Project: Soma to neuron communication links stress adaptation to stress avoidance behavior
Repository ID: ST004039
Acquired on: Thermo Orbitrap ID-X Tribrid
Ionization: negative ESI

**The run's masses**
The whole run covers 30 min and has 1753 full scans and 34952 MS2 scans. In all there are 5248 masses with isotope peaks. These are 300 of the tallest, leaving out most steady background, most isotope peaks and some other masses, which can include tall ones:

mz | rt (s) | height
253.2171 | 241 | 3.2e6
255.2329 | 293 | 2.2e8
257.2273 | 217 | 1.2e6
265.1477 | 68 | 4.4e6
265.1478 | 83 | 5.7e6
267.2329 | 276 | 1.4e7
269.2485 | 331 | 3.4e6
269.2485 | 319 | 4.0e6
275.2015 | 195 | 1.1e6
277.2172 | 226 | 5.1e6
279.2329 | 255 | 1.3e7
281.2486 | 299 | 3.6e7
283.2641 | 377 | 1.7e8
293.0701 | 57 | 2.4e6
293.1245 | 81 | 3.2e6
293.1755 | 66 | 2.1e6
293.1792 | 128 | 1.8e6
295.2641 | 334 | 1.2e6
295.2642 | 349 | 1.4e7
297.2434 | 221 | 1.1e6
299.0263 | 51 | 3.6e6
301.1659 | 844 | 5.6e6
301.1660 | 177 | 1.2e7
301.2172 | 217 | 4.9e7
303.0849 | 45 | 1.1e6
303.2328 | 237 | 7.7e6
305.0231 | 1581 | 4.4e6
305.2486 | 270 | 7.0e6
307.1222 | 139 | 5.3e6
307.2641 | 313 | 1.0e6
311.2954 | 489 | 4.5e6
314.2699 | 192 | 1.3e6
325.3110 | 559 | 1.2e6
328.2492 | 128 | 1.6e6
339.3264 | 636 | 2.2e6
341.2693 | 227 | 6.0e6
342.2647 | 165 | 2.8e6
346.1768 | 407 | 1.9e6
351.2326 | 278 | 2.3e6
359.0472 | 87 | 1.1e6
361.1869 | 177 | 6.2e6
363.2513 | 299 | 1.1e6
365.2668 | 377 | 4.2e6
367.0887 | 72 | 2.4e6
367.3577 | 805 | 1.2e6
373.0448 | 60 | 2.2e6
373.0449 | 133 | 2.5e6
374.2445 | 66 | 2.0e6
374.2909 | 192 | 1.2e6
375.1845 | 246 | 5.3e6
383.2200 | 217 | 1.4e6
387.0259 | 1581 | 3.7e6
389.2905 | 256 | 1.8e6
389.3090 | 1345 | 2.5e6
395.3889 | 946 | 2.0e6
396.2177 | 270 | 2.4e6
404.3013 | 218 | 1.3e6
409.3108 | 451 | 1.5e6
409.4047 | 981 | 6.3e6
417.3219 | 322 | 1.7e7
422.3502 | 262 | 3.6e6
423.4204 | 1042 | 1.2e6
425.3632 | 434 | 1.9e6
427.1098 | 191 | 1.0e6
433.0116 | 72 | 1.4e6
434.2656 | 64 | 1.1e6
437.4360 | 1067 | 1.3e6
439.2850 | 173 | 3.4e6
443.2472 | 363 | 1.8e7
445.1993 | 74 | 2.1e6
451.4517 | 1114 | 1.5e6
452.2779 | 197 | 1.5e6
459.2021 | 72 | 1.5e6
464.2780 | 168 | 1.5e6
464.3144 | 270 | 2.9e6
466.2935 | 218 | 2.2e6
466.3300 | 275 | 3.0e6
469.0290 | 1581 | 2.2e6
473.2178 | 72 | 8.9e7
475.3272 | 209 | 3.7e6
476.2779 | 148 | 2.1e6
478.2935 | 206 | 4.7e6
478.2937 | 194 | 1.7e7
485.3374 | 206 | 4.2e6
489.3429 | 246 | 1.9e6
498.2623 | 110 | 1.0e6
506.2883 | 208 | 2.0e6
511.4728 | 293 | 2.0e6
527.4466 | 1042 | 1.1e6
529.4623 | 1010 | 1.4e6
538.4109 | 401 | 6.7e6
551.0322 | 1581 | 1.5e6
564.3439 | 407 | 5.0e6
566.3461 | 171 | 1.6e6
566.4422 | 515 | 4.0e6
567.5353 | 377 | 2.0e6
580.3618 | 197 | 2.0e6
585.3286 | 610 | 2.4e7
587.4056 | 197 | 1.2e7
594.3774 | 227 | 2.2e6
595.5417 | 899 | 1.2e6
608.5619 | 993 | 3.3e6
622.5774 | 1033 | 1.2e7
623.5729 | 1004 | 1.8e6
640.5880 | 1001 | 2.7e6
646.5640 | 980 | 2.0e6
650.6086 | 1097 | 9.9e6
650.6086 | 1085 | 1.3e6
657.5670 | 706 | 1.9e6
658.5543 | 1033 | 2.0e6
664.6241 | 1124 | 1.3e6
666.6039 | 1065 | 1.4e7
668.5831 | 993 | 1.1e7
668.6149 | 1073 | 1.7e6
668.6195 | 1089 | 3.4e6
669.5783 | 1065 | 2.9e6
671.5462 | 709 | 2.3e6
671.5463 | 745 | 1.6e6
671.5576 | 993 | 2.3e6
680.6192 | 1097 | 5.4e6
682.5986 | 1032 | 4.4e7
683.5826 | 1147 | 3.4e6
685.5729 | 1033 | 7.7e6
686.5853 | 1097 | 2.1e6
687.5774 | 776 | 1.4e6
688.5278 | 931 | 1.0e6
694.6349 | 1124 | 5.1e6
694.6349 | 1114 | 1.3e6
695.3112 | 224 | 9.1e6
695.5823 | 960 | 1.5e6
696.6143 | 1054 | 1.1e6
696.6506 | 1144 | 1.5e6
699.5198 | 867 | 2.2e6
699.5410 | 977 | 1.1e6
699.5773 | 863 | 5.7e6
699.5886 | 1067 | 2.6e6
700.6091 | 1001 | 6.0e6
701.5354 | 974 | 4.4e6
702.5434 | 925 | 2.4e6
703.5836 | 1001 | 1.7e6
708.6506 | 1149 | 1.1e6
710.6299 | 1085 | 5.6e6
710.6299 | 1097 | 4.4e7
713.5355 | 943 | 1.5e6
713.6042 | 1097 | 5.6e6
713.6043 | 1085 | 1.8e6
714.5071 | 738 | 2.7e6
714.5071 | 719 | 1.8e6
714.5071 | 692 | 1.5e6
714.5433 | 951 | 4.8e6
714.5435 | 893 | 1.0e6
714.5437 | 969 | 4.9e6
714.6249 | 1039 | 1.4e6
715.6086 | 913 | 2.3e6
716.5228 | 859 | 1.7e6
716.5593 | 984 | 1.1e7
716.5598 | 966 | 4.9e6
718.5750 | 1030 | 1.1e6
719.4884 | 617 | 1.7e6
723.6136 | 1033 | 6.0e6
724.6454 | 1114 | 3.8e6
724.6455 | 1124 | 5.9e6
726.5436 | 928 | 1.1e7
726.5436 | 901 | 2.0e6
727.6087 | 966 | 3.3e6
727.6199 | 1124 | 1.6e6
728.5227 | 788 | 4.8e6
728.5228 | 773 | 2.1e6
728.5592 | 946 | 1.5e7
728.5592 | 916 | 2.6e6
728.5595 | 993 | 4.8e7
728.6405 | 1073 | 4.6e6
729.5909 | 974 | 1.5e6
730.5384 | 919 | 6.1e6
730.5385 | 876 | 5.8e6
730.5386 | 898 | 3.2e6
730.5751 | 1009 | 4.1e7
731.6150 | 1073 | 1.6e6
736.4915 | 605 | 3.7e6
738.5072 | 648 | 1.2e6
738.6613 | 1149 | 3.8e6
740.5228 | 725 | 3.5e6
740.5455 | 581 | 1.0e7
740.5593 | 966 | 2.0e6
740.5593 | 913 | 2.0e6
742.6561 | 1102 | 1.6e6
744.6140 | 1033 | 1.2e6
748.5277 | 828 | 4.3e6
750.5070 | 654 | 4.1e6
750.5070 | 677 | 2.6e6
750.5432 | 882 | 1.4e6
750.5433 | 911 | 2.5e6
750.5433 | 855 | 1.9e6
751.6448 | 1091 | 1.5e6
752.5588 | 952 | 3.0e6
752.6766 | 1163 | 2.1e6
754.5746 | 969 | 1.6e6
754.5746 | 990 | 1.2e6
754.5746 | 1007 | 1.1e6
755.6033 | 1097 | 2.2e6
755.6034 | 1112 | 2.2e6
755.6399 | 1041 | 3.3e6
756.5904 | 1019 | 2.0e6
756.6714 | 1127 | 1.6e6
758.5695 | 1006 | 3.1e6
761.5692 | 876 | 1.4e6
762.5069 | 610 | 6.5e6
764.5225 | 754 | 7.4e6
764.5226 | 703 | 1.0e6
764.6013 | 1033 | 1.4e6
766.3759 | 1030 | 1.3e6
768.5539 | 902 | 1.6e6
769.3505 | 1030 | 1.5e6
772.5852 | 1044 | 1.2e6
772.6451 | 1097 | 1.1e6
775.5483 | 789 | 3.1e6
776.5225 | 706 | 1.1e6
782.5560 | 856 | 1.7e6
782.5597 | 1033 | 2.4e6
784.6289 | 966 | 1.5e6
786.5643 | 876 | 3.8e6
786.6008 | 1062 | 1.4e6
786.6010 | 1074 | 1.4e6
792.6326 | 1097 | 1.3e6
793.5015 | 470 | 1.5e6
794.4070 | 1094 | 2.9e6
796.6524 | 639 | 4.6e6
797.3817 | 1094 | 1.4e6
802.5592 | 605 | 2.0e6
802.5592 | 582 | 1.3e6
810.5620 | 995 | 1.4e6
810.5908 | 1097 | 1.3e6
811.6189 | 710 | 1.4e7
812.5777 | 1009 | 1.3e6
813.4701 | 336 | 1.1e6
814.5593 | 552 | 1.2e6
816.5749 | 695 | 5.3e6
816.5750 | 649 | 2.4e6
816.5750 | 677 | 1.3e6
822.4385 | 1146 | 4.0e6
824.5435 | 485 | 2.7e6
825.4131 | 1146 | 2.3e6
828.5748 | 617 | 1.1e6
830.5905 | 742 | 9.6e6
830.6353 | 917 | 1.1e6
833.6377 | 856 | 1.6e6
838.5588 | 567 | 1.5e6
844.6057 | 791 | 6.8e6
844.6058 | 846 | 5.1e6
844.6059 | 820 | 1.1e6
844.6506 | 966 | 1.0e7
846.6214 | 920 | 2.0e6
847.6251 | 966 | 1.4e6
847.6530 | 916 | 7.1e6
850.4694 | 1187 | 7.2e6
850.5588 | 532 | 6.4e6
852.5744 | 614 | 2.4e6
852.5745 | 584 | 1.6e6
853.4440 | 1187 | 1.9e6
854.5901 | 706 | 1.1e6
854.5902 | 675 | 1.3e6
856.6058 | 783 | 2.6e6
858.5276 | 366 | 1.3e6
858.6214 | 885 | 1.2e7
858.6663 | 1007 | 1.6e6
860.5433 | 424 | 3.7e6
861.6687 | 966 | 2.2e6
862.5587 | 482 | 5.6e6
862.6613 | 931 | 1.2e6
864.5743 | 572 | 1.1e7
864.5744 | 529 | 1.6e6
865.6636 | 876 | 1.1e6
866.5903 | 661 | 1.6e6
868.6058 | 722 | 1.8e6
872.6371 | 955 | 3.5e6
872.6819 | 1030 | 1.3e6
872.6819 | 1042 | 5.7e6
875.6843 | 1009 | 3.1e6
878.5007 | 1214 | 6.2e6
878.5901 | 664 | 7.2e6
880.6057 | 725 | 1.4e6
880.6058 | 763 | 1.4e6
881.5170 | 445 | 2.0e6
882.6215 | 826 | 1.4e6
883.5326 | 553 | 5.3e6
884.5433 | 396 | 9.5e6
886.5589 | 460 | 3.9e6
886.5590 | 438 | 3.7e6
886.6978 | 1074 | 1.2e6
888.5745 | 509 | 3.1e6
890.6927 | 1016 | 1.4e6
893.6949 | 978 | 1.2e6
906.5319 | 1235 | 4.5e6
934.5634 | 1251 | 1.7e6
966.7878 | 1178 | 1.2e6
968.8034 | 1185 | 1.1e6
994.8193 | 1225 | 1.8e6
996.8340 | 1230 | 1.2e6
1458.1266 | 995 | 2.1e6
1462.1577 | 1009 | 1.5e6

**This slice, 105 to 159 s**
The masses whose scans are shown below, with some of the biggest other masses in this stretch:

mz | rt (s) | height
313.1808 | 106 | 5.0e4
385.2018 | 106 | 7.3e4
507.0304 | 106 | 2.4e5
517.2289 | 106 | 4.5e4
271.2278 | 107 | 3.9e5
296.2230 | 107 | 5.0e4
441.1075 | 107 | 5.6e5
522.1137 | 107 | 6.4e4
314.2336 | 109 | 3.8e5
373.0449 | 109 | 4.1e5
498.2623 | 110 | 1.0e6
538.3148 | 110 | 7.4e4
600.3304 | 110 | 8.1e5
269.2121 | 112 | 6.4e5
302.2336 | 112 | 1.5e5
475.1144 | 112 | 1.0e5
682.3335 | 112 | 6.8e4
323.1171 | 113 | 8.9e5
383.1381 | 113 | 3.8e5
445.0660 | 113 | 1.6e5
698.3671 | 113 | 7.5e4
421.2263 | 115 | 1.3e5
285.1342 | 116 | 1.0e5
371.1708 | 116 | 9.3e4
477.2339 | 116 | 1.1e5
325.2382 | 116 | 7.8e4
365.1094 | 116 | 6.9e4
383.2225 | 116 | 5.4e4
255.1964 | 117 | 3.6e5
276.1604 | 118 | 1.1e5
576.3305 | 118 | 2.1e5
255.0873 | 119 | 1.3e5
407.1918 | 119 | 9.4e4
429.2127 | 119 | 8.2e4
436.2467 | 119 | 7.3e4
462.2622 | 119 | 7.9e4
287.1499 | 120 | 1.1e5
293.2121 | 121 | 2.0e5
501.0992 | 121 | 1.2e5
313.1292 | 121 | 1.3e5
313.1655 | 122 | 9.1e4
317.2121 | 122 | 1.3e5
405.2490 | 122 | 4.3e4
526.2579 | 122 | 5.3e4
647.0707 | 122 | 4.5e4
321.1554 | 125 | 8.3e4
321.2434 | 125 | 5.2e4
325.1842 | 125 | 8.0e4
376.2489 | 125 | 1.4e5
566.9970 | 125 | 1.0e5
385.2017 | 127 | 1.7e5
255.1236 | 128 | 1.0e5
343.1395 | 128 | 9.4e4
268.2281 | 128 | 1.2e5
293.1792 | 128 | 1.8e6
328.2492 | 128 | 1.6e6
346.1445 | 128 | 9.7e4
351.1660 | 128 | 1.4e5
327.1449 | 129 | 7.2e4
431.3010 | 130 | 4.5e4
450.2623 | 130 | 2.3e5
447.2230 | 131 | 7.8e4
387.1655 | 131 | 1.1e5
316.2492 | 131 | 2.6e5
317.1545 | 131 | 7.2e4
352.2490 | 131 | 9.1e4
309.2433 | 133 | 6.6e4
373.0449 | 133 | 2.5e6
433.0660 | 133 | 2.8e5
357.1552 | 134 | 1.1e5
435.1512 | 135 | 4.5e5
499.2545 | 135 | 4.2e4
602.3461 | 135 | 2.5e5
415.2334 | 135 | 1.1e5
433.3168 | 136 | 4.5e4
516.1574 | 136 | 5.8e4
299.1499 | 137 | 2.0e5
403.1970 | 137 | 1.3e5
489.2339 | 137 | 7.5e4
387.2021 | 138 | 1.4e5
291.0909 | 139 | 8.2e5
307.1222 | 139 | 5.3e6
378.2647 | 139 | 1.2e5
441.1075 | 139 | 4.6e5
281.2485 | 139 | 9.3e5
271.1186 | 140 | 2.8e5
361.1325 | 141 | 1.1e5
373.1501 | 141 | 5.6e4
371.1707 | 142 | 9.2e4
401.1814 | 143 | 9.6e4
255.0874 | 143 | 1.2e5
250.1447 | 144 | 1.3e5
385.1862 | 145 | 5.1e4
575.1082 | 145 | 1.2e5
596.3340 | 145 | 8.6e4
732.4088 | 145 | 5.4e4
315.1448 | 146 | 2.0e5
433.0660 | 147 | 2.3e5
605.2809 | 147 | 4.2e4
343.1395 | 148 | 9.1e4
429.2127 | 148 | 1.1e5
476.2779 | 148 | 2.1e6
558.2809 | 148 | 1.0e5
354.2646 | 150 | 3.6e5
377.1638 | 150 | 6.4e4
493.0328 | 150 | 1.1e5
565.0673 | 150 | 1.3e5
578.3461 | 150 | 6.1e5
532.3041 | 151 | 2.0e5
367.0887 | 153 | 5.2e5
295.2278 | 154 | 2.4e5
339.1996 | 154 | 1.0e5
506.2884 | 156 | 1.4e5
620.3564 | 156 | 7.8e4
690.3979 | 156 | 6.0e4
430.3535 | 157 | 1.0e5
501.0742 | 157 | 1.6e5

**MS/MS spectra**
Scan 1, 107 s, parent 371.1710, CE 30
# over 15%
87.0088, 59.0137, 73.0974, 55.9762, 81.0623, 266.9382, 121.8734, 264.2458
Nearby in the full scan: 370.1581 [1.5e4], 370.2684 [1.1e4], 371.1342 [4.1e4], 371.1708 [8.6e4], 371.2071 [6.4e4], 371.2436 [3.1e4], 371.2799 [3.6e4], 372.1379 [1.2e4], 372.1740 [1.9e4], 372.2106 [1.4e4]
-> The ion is C18H27O8-. This scan alone may not settle the call. Much of the strong signal is not assigned to this ion. The spectrum may be mixed.

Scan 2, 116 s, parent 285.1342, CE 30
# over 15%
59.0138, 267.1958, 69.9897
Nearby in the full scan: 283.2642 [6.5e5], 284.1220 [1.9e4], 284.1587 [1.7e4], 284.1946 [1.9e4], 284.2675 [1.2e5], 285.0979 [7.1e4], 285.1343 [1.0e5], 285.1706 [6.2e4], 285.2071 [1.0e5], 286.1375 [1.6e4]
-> Ion formula probably C14H21O6-. The spectrum may be mixed.
Peak assignments:
  59.0138 C2H3O2-

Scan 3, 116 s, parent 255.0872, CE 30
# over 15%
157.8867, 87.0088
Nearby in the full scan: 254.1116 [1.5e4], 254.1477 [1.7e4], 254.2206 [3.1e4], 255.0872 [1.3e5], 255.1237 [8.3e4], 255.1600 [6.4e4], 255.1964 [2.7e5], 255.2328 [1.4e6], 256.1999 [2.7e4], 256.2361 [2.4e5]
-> The ion is C12H15O6-. This scan alone may not settle the call. The spectrum may be mixed.

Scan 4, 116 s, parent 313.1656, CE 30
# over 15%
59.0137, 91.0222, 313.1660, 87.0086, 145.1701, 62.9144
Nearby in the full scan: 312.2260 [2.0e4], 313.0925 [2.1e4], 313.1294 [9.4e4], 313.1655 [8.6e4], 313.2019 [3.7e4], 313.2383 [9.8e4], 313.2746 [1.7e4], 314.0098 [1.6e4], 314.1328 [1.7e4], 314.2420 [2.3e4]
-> Ion formula probably C16H25O6-. The spectrum may be mixed.
Peak assignments:
  313.1660 C16H25O6- precursor
  87.0086 C3H3O3-
  59.0137 C2H3O2-

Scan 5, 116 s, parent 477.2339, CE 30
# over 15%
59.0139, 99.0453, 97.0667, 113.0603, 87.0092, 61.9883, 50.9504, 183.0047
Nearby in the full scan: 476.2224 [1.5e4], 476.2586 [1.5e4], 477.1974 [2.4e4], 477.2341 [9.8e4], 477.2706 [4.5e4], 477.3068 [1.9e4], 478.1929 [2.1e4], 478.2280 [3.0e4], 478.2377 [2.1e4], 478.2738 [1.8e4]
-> Ion formula probably C22H37O11-. This scan alone may not settle the call.
Peak assignments:
  113.0603 C6H9O2-
  99.0453 C5H7O2-
  97.0667 C6H9O-
  87.0092 C3H3O3-
  59.0139 C2H3O2-

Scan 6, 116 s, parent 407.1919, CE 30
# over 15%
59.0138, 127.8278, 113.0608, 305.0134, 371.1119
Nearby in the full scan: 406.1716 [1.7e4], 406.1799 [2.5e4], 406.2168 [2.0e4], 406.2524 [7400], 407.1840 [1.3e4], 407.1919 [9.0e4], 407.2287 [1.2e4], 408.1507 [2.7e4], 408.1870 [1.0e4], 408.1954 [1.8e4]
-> Ion formula probably C18H31O10-. Much of the strong signal is not assigned to this ion.

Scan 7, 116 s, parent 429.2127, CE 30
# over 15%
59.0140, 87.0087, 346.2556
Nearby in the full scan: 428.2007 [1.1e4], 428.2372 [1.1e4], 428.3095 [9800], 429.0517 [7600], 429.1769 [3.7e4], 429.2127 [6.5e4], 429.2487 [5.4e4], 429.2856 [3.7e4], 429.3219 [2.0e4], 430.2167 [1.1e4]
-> Ion formula probably C21H33O9-. This scan alone may not settle the call. The spectrum may be mixed.
Peak assignments:
  87.0087 C3H3O3-
  59.0140 C2H3O2-

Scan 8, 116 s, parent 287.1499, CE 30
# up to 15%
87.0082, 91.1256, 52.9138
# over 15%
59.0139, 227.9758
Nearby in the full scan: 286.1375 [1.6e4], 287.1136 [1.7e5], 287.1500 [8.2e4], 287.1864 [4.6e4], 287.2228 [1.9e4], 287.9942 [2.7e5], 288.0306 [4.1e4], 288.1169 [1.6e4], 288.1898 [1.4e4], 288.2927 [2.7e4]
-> Ion formula probably C14H23O6-. The spectrum may be mixed.
Peak assignments:
  87.0082 C3H3O3-
  59.0139 C2H3O2-

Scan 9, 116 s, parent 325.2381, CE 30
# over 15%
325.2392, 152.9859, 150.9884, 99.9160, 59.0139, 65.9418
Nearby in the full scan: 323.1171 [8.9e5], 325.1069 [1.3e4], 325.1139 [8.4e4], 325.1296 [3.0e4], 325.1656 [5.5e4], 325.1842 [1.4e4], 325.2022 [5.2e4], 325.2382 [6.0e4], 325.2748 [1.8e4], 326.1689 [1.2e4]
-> Ion formula probably C19H33O4-. This scan alone may not settle the call. Much of the strong signal is not assigned to this ion. The spectrum may be mixed.

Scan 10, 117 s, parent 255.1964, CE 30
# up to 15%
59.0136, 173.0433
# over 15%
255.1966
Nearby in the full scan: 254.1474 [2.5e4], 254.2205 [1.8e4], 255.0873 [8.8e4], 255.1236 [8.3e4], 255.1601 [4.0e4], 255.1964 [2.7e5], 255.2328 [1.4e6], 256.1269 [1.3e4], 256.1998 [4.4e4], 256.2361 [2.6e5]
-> The ion is C15H27O3-. This scan alone may not settle the call. The spectrum may be mixed.
Peak assignments:
  255.1966 C15H27O3- precursor
  59.0136 C2H3O2-

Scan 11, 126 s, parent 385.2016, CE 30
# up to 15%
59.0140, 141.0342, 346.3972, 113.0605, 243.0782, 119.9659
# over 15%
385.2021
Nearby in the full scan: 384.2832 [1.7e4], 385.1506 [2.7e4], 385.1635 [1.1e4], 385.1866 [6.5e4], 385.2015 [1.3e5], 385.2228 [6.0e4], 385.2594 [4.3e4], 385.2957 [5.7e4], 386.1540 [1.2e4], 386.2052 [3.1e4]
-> The ion is C23H29O5-.
Peak assignments:
  385.2021 C23H29O5- precursor
  113.0605 C6H9O2-
  59.0140 C2H3O2-
Chance of each structure for C23H30O5 [M-H]-:
  Anecortave acetate, CC(=O)OCC(=O)C1(O)CCC2C3CCC4=CC(=O)CCC4(C)C3=CCC21C 26%
  other 74%

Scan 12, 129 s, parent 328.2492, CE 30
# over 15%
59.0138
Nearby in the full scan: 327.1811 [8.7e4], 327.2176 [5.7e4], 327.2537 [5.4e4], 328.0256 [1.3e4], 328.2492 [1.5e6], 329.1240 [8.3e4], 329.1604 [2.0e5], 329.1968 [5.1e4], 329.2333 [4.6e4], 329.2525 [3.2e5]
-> The ion is C18H34NO4-.
Peak assignments:
  59.0138 C2H3O2-

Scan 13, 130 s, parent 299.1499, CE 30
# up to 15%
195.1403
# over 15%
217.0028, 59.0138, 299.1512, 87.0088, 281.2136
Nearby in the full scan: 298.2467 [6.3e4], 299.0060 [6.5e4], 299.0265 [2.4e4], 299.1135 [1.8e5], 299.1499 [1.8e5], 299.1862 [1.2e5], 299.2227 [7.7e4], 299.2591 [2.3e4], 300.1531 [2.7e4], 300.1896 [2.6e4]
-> Ion formula probably C15H23O6-. This ion alone may not settle the call. The spectrum may be mixed.

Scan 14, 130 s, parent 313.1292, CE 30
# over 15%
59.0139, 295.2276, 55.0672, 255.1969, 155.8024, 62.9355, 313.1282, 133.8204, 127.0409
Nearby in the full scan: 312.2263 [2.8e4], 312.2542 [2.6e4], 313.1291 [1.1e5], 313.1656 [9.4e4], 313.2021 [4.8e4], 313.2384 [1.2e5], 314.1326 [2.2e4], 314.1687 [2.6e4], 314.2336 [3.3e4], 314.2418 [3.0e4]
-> Ion formula probably C15H21O7-. This scan alone may not settle the call. The spectrum may be mixed.

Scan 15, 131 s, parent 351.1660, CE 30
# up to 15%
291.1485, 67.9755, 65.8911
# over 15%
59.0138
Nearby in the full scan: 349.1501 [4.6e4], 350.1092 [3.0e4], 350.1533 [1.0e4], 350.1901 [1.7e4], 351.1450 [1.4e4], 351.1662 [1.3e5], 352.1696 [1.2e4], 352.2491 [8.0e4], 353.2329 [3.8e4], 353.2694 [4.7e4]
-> Ion formula probably C15H27O9-. This scan alone may not settle the call.
Peak assignments:
  59.0138 C2H3O2-

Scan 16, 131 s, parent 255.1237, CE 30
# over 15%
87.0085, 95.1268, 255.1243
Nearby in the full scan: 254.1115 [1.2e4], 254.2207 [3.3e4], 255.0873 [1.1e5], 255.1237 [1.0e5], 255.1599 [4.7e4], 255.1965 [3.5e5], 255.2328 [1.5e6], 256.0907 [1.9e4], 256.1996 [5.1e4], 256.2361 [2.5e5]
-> The ion is C13H19O5-. This scan alone may not settle the call. The spectrum may be mixed.
Peak assignments:
  255.1243 C13H19O5- precursor
  87.0085 C3H3O3-

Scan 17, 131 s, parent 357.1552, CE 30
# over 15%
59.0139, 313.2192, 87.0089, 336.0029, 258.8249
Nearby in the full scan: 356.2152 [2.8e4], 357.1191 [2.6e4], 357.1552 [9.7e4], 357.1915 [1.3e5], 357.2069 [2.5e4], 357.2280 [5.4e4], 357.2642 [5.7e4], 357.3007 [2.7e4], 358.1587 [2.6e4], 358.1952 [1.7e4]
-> Ion formula probably C17H25O8-. This scan alone may not settle the call. The spectrum may be mixed.
Peak assignments:
  87.0089 C3H3O3-
  59.0139 C2H3O2-

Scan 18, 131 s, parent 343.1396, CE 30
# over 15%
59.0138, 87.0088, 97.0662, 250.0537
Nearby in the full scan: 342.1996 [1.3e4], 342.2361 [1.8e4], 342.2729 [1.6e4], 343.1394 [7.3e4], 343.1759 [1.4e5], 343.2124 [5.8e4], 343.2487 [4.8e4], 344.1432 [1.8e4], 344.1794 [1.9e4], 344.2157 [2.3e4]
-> The ion is C16H23O8-. This scan alone may not settle the call. The spectrum may be mixed.
Peak assignments:
  97.0662 C6H9O-
  87.0088 C3H3O3-
  59.0138 C2H3O2-

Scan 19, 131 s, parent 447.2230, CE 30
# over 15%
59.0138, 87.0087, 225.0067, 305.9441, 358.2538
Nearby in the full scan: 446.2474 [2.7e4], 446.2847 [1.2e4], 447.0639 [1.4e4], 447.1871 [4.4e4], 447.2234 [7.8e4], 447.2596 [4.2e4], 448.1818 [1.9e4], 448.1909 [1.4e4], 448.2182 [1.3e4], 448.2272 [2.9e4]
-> Ion formula probably C21H35O10-. The spectrum may be mixed.
Peak assignments:
  87.0087 C3H3O3-
  59.0138 C2H3O2-

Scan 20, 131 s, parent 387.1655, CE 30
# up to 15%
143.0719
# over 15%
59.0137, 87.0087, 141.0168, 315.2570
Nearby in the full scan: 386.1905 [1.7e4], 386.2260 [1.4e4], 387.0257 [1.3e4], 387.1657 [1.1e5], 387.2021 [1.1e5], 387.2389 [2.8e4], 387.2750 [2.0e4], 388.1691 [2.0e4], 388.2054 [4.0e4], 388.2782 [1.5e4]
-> Ion formula probably C18H27O9-. The spectrum may be mixed.
Peak assignments:
  143.0719 C7H11O3-
  87.0087 C3H3O3-
  59.0137 C2H3O2-

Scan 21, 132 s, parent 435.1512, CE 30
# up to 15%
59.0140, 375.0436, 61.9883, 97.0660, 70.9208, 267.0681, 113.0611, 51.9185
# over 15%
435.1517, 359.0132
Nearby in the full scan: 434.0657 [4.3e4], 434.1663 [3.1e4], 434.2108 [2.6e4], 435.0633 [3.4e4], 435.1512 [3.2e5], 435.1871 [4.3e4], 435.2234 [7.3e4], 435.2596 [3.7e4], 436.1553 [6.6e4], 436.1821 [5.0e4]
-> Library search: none. No confident formula.

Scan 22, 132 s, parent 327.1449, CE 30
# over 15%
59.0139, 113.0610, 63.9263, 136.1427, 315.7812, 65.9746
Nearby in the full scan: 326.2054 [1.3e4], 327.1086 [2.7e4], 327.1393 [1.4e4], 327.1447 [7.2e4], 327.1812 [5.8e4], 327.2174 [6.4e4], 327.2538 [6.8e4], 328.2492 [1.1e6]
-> Ion formula probably C16H23O7-. This scan alone may not settle the call. The spectrum may be mixed.
Peak assignments:
  113.0610 C6H9O2-
  59.0139 C2H3O2-

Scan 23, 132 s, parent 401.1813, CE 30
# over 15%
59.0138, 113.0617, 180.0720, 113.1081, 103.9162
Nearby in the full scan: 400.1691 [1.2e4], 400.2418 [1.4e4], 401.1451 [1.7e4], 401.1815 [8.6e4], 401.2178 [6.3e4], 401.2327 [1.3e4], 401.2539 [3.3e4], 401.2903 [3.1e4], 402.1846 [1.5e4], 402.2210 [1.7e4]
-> Ion formula probably C19H29O9-. The spectrum may be mixed.
Peak assignments:
  113.0617 C6H9O2-
  59.0138 C2H3O2-

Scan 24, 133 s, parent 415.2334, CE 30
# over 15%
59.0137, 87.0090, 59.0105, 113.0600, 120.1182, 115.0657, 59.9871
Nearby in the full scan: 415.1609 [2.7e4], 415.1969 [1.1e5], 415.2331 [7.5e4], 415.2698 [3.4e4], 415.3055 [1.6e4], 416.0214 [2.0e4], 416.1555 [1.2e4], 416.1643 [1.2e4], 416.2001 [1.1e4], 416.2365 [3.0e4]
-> Ion formula probably C21H35O8-. The spectrum may be mixed.
Peak assignments:
  113.0600 C6H9O2-
  87.0090 C3H3O3-
  59.0137 C2H3O2-

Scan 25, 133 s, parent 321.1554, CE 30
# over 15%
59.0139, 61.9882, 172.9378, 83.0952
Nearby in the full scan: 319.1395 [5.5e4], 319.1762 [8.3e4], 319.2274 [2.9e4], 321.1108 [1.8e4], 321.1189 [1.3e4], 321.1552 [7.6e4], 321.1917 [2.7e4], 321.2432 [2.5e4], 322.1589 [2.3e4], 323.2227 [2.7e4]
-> The ion is C14H25O8-. This scan alone may not settle the call. The spectrum may be mixed.
Peak assignments:
  59.0139 C2H3O2-

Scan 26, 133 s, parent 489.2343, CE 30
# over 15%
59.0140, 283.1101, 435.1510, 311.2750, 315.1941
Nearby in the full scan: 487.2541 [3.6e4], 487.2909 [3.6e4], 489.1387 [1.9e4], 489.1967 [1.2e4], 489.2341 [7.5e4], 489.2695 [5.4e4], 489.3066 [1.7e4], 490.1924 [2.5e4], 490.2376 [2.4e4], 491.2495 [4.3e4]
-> Ion formula probably C23H37O11-. This scan alone may not settle the call. The spectrum may be mixed.

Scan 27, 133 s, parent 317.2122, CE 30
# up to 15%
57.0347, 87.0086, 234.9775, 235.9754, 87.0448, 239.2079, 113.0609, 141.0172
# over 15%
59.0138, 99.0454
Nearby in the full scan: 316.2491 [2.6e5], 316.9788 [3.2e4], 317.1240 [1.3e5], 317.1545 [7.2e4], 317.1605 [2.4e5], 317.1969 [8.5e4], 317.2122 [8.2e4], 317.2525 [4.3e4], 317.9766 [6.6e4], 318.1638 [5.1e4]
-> Ion formula probably C20H29O3-. The spectrum may be mixed.
Peak assignments:
  113.0609 C6H9O2-
  99.0454 C5H7O2-
  87.0448 C4H7O2-
  87.0086 C3H3O3-
  59.0138 C2H3O2-
  57.0347 C3H5O-

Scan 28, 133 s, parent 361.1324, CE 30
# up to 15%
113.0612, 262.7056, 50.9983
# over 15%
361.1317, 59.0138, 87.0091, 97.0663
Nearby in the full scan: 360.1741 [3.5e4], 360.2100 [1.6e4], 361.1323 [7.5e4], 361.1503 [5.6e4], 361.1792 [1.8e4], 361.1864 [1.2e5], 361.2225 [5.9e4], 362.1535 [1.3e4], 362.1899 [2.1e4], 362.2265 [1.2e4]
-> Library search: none. Ranked ion formulas (unconfirmed): C16H25O7S- 0.69. Top candidate: [M-H]- of C16H26O7S. If C16H25O7S-: assigned ions: 113.0612 C6H9O2-, 97.0663 C6H9O-, 87.0091 C3H3O3-, 59.0138 C2H3O2-. The spectrum may be mixed.

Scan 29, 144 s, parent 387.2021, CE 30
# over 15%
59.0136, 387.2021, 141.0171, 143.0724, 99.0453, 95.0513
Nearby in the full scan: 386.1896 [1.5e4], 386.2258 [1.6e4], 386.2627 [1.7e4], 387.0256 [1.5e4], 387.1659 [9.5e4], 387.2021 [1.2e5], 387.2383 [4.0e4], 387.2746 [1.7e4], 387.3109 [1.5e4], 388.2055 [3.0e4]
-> Ion formula probably C19H31O8-. The spectrum may be mixed.
Peak assignments:
  387.2021 C19H31O8- precursor
  99.0453 C5H7O2-
  59.0136 C2H3O2-

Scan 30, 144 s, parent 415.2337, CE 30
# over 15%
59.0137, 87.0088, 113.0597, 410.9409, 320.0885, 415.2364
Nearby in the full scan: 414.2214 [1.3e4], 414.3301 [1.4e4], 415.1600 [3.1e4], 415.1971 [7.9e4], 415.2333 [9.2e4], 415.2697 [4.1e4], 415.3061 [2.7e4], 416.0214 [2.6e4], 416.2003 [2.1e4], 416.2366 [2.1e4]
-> The ion is C21H35O8-. This scan alone may not settle the call. The spectrum may be mixed.
Peak assignments:
  415.2364 C21H35O8- precursor
  87.0088 C3H3O3-
  59.0137 C2H3O2-

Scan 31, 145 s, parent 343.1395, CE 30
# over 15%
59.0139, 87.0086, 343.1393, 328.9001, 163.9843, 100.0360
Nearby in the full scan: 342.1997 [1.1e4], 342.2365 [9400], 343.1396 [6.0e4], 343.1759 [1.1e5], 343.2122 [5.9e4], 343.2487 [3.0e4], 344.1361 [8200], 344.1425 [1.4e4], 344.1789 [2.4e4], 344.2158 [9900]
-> Ion formula probably C16H23O8-. The spectrum may be mixed.
Peak assignments:
  343.1393 C16H23O8- precursor
  87.0086 C3H3O3-
  59.0139 C2H3O2-

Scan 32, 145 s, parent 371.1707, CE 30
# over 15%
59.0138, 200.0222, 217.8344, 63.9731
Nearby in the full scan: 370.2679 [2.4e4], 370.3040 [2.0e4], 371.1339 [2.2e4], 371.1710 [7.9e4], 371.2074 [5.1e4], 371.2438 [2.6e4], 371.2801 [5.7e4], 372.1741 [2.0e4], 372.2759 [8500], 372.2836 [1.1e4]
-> Ion formula probably C18H27O8-. The spectrum may be mixed.
Peak assignments:
  59.0138 C2H3O2-

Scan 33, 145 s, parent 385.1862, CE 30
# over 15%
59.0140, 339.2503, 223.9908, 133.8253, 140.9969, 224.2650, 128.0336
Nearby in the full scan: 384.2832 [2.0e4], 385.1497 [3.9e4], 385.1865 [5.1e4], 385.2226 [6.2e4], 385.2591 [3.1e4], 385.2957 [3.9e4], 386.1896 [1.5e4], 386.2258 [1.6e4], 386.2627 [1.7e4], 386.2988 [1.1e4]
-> Ion formula probably C19H29O8-. This scan alone may not settle the call. Much of the strong signal is not assigned to this ion. The spectrum may be mixed.

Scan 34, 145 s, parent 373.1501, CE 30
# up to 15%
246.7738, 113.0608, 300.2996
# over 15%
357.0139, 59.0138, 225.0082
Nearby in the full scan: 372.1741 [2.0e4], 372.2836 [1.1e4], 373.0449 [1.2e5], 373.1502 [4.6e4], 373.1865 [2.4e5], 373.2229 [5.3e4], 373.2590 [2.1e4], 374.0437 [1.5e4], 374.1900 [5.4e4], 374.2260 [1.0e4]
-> Ion formula probably C17H25O9-. This scan alone may not settle the call. Much of the strong signal is not assigned to this ion. The spectrum may be mixed.

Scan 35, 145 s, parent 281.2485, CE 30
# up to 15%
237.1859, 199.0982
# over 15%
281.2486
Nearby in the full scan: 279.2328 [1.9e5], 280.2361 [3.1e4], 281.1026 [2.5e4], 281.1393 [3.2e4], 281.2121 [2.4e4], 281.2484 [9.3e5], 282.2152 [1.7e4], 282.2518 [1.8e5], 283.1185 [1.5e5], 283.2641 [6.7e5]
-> Ion formula probably C18H33O2-. This scan alone may not settle the call.
Peak assignments:
  281.2486 C18H33O2- precursor
  237.1859 C15H25O2-

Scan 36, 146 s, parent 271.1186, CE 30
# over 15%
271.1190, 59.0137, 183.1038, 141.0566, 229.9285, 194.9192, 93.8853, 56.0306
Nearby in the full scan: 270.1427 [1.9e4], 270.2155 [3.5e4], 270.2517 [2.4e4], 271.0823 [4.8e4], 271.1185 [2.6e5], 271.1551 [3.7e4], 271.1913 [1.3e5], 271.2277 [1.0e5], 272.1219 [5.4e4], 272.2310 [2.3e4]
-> The ion is C13H19O6-. This scan alone may not settle the call. The spectrum may be mixed.

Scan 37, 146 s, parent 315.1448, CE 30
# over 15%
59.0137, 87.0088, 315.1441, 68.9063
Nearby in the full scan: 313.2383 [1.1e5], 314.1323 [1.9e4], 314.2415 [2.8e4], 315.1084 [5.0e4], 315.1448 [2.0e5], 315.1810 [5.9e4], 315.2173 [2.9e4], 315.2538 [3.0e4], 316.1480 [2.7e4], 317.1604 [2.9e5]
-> Ion formula probably C15H23O7-. This scan alone may not settle the call.
Peak assignments:
  315.1441 C15H23O7- precursor
  87.0088 C3H3O3-
  59.0137 C2H3O2-

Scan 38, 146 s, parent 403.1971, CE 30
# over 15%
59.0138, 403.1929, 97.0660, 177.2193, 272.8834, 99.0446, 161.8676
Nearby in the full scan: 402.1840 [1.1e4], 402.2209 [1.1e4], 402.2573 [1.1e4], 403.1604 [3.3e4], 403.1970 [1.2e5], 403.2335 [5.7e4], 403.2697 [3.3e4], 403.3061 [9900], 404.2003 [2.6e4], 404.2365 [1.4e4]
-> The ion is C19H31O9-. This scan alone may not settle the call. The spectrum may be mixed.
Peak assignments:
  403.1929 C19H31O9- precursor
  99.0446 C5H7O2-
  97.0660 C6H9O-
  59.0138 C2H3O2-

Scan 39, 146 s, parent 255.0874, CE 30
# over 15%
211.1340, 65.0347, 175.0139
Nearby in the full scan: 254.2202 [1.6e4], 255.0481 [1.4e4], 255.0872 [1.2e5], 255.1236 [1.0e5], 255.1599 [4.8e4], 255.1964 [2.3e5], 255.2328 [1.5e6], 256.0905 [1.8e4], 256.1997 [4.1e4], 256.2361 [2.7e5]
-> Ion formula probably C12H15O6-. This scan alone may not settle the call. The spectrum may be mixed.

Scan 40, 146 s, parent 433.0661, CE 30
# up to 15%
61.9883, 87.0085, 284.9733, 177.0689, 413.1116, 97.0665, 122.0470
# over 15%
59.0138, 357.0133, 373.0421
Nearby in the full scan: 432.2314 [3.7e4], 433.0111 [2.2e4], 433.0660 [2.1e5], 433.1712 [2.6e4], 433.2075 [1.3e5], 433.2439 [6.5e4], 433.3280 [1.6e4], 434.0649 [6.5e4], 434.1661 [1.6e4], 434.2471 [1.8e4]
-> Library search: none. No confident formula. The spectrum may be mixed.

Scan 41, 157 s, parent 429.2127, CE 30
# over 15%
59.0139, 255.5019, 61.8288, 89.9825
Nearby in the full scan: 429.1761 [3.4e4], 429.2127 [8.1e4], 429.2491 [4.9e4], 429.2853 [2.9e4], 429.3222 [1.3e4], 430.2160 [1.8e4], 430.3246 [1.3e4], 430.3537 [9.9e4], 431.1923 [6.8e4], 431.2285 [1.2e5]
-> Ion formula probably C21H33O9-. This scan alone may not settle the call. The spectrum may be mixed.
Peak assignments:
  59.0139 C2H3O2-

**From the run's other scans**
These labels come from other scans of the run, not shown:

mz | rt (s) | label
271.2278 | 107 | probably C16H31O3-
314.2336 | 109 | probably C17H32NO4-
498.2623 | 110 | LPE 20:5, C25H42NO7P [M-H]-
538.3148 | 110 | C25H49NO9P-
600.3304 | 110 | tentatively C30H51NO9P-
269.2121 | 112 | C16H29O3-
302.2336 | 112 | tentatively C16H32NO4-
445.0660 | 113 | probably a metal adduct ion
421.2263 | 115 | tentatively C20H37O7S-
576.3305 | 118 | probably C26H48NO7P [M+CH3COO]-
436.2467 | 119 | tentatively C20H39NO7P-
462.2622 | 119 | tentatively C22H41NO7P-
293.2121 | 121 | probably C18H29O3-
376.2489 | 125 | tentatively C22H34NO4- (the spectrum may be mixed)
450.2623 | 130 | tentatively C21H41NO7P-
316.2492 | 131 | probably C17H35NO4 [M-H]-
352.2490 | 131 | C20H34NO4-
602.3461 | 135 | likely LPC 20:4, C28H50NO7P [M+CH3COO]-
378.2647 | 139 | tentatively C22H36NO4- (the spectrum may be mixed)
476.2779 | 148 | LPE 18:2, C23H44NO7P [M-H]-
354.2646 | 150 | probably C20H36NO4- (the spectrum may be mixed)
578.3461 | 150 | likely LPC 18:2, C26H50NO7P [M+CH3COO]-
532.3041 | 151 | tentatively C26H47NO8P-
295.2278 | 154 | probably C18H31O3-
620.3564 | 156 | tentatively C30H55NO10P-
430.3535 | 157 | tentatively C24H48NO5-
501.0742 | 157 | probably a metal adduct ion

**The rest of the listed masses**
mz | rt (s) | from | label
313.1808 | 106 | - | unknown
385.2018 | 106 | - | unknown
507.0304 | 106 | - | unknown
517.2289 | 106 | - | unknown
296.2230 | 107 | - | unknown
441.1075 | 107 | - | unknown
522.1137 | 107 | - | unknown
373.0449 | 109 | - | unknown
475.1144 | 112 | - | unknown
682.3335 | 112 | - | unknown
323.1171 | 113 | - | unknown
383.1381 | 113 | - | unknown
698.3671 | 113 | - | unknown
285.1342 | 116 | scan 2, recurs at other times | tentatively C14H21O6- (the spectrum may be mixed) (perhaps background, or a peak's tail)
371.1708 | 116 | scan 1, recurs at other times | probably C18H27O8- (the spectrum may be mixed) (perhaps background, or a peak's tail)
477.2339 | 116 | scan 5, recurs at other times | tentatively C22H37O11- (perhaps background, or a peak's tail)
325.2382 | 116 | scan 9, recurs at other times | tentatively C19H33O4- (the spectrum may be mixed) (perhaps background, or a peak's tail)
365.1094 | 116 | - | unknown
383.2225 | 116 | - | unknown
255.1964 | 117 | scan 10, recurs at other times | probably C15H27O3- (the spectrum may be mixed) (perhaps background, or a peak's tail)
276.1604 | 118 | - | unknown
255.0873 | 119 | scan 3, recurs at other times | probably C12H15O6- (the spectrum may be mixed) (perhaps background, or a peak's tail)
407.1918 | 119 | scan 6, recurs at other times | tentatively C18H31O10- (the spectrum may be mixed) (perhaps background, or a peak's tail)
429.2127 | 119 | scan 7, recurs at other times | tentatively C21H33O9- (the spectrum may be mixed) (perhaps background, or a peak's tail)
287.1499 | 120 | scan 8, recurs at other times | tentatively C14H23O6- (the spectrum may be mixed) (perhaps background, or a peak's tail)
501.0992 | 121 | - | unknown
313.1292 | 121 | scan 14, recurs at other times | tentatively C15H21O7- (the spectrum may be mixed) (perhaps background, or a peak's tail)
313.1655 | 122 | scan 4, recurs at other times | tentatively C16H25O6- (the spectrum may be mixed) (perhaps background, or a peak's tail)
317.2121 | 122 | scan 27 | tentatively C20H29O3- (the spectrum may be mixed)
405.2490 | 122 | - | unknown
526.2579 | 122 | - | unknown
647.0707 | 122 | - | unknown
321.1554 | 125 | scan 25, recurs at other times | probably C14H25O8- (the spectrum may be mixed) (perhaps background, or a peak's tail)
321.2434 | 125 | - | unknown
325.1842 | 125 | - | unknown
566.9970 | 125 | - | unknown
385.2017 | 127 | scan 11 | C23H29O5-
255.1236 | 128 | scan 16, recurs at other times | probably C13H19O5- (the spectrum may be mixed) (perhaps background, or a peak's tail)
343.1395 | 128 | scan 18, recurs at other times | probably C16H23O8- (the spectrum may be mixed) (perhaps background, or a peak's tail)
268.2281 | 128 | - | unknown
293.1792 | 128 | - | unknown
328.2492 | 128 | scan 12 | C18H34NO4-
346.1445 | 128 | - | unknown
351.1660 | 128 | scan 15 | tentatively C15H27O9-
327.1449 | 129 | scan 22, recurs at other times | tentatively C16H23O7- (the spectrum may be mixed) (perhaps background, or a peak's tail)
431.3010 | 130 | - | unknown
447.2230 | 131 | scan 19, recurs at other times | tentatively C21H35O10- (the spectrum may be mixed) (perhaps background, or a peak's tail)
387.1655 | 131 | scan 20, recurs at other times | tentatively C18H27O9- (the spectrum may be mixed) (perhaps background, or a peak's tail)
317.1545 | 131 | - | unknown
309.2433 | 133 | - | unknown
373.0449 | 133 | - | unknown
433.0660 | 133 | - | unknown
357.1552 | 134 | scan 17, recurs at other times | tentatively C17H25O8- (the spectrum may be mixed) (perhaps background, or a peak's tail)
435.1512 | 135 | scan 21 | unknown
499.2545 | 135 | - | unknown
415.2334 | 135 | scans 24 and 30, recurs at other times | tentatively C21H35O8- (the spectrum may be mixed) (perhaps background, or a peak's tail)
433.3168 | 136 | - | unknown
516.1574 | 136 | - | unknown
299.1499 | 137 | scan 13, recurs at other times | tentatively C15H23O6- (the spectrum may be mixed) (perhaps background, or a peak's tail)
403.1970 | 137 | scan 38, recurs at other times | probably C19H31O9- (the spectrum may be mixed) (perhaps background, or a peak's tail)
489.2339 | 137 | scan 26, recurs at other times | tentatively C23H37O11- (the spectrum may be mixed) (perhaps background, or a peak's tail)
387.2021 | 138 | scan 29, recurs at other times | tentatively C19H31O8- (the spectrum may be mixed) (perhaps background, or a peak's tail)
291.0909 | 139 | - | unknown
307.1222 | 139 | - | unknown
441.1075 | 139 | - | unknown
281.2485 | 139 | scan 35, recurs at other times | tentatively C18H33O2- (perhaps background, or a peak's tail)
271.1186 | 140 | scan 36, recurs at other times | probably C13H19O6- (the spectrum may be mixed) (perhaps background, or a peak's tail)
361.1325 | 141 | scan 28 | unknown
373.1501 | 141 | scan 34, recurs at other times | tentatively C17H25O9- (the spectrum may be mixed) (perhaps background, or a peak's tail)
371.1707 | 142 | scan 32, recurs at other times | tentatively C18H27O8- (the spectrum may be mixed) (perhaps background, or a peak's tail)
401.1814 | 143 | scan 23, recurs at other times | tentatively C19H29O9- (the spectrum may be mixed) (perhaps background, or a peak's tail)
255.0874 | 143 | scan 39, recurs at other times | tentatively C12H15O6- (the spectrum may be mixed) (perhaps background, or a peak's tail)
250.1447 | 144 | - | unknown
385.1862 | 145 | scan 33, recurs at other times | tentatively C19H29O8- (the spectrum may be mixed) (perhaps background, or a peak's tail)
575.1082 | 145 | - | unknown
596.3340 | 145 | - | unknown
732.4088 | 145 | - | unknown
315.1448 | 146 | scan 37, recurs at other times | tentatively C15H23O7- (perhaps background, or a peak's tail)
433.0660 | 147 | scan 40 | unknown
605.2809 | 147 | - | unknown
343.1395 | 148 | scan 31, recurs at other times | tentatively C16H23O8- (the spectrum may be mixed) (perhaps background, or a peak's tail)
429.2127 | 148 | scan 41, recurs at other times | tentatively C21H33O9- (the spectrum may be mixed) (perhaps background, or a peak's tail)
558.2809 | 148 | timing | probably [M-H+CH3COONa]- of the molecule that gives 476.2779 (LPE 18:2)
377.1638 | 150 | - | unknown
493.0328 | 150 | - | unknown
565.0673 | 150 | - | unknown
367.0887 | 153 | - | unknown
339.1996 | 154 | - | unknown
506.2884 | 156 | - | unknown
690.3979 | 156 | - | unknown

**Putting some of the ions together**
- At 148 s, 2 masses probably come from one molecule, LPE 18:2 (C23H44NO7P): 476.2779 [M-H]- and 558.2809 [M-H+CH3COONa]-.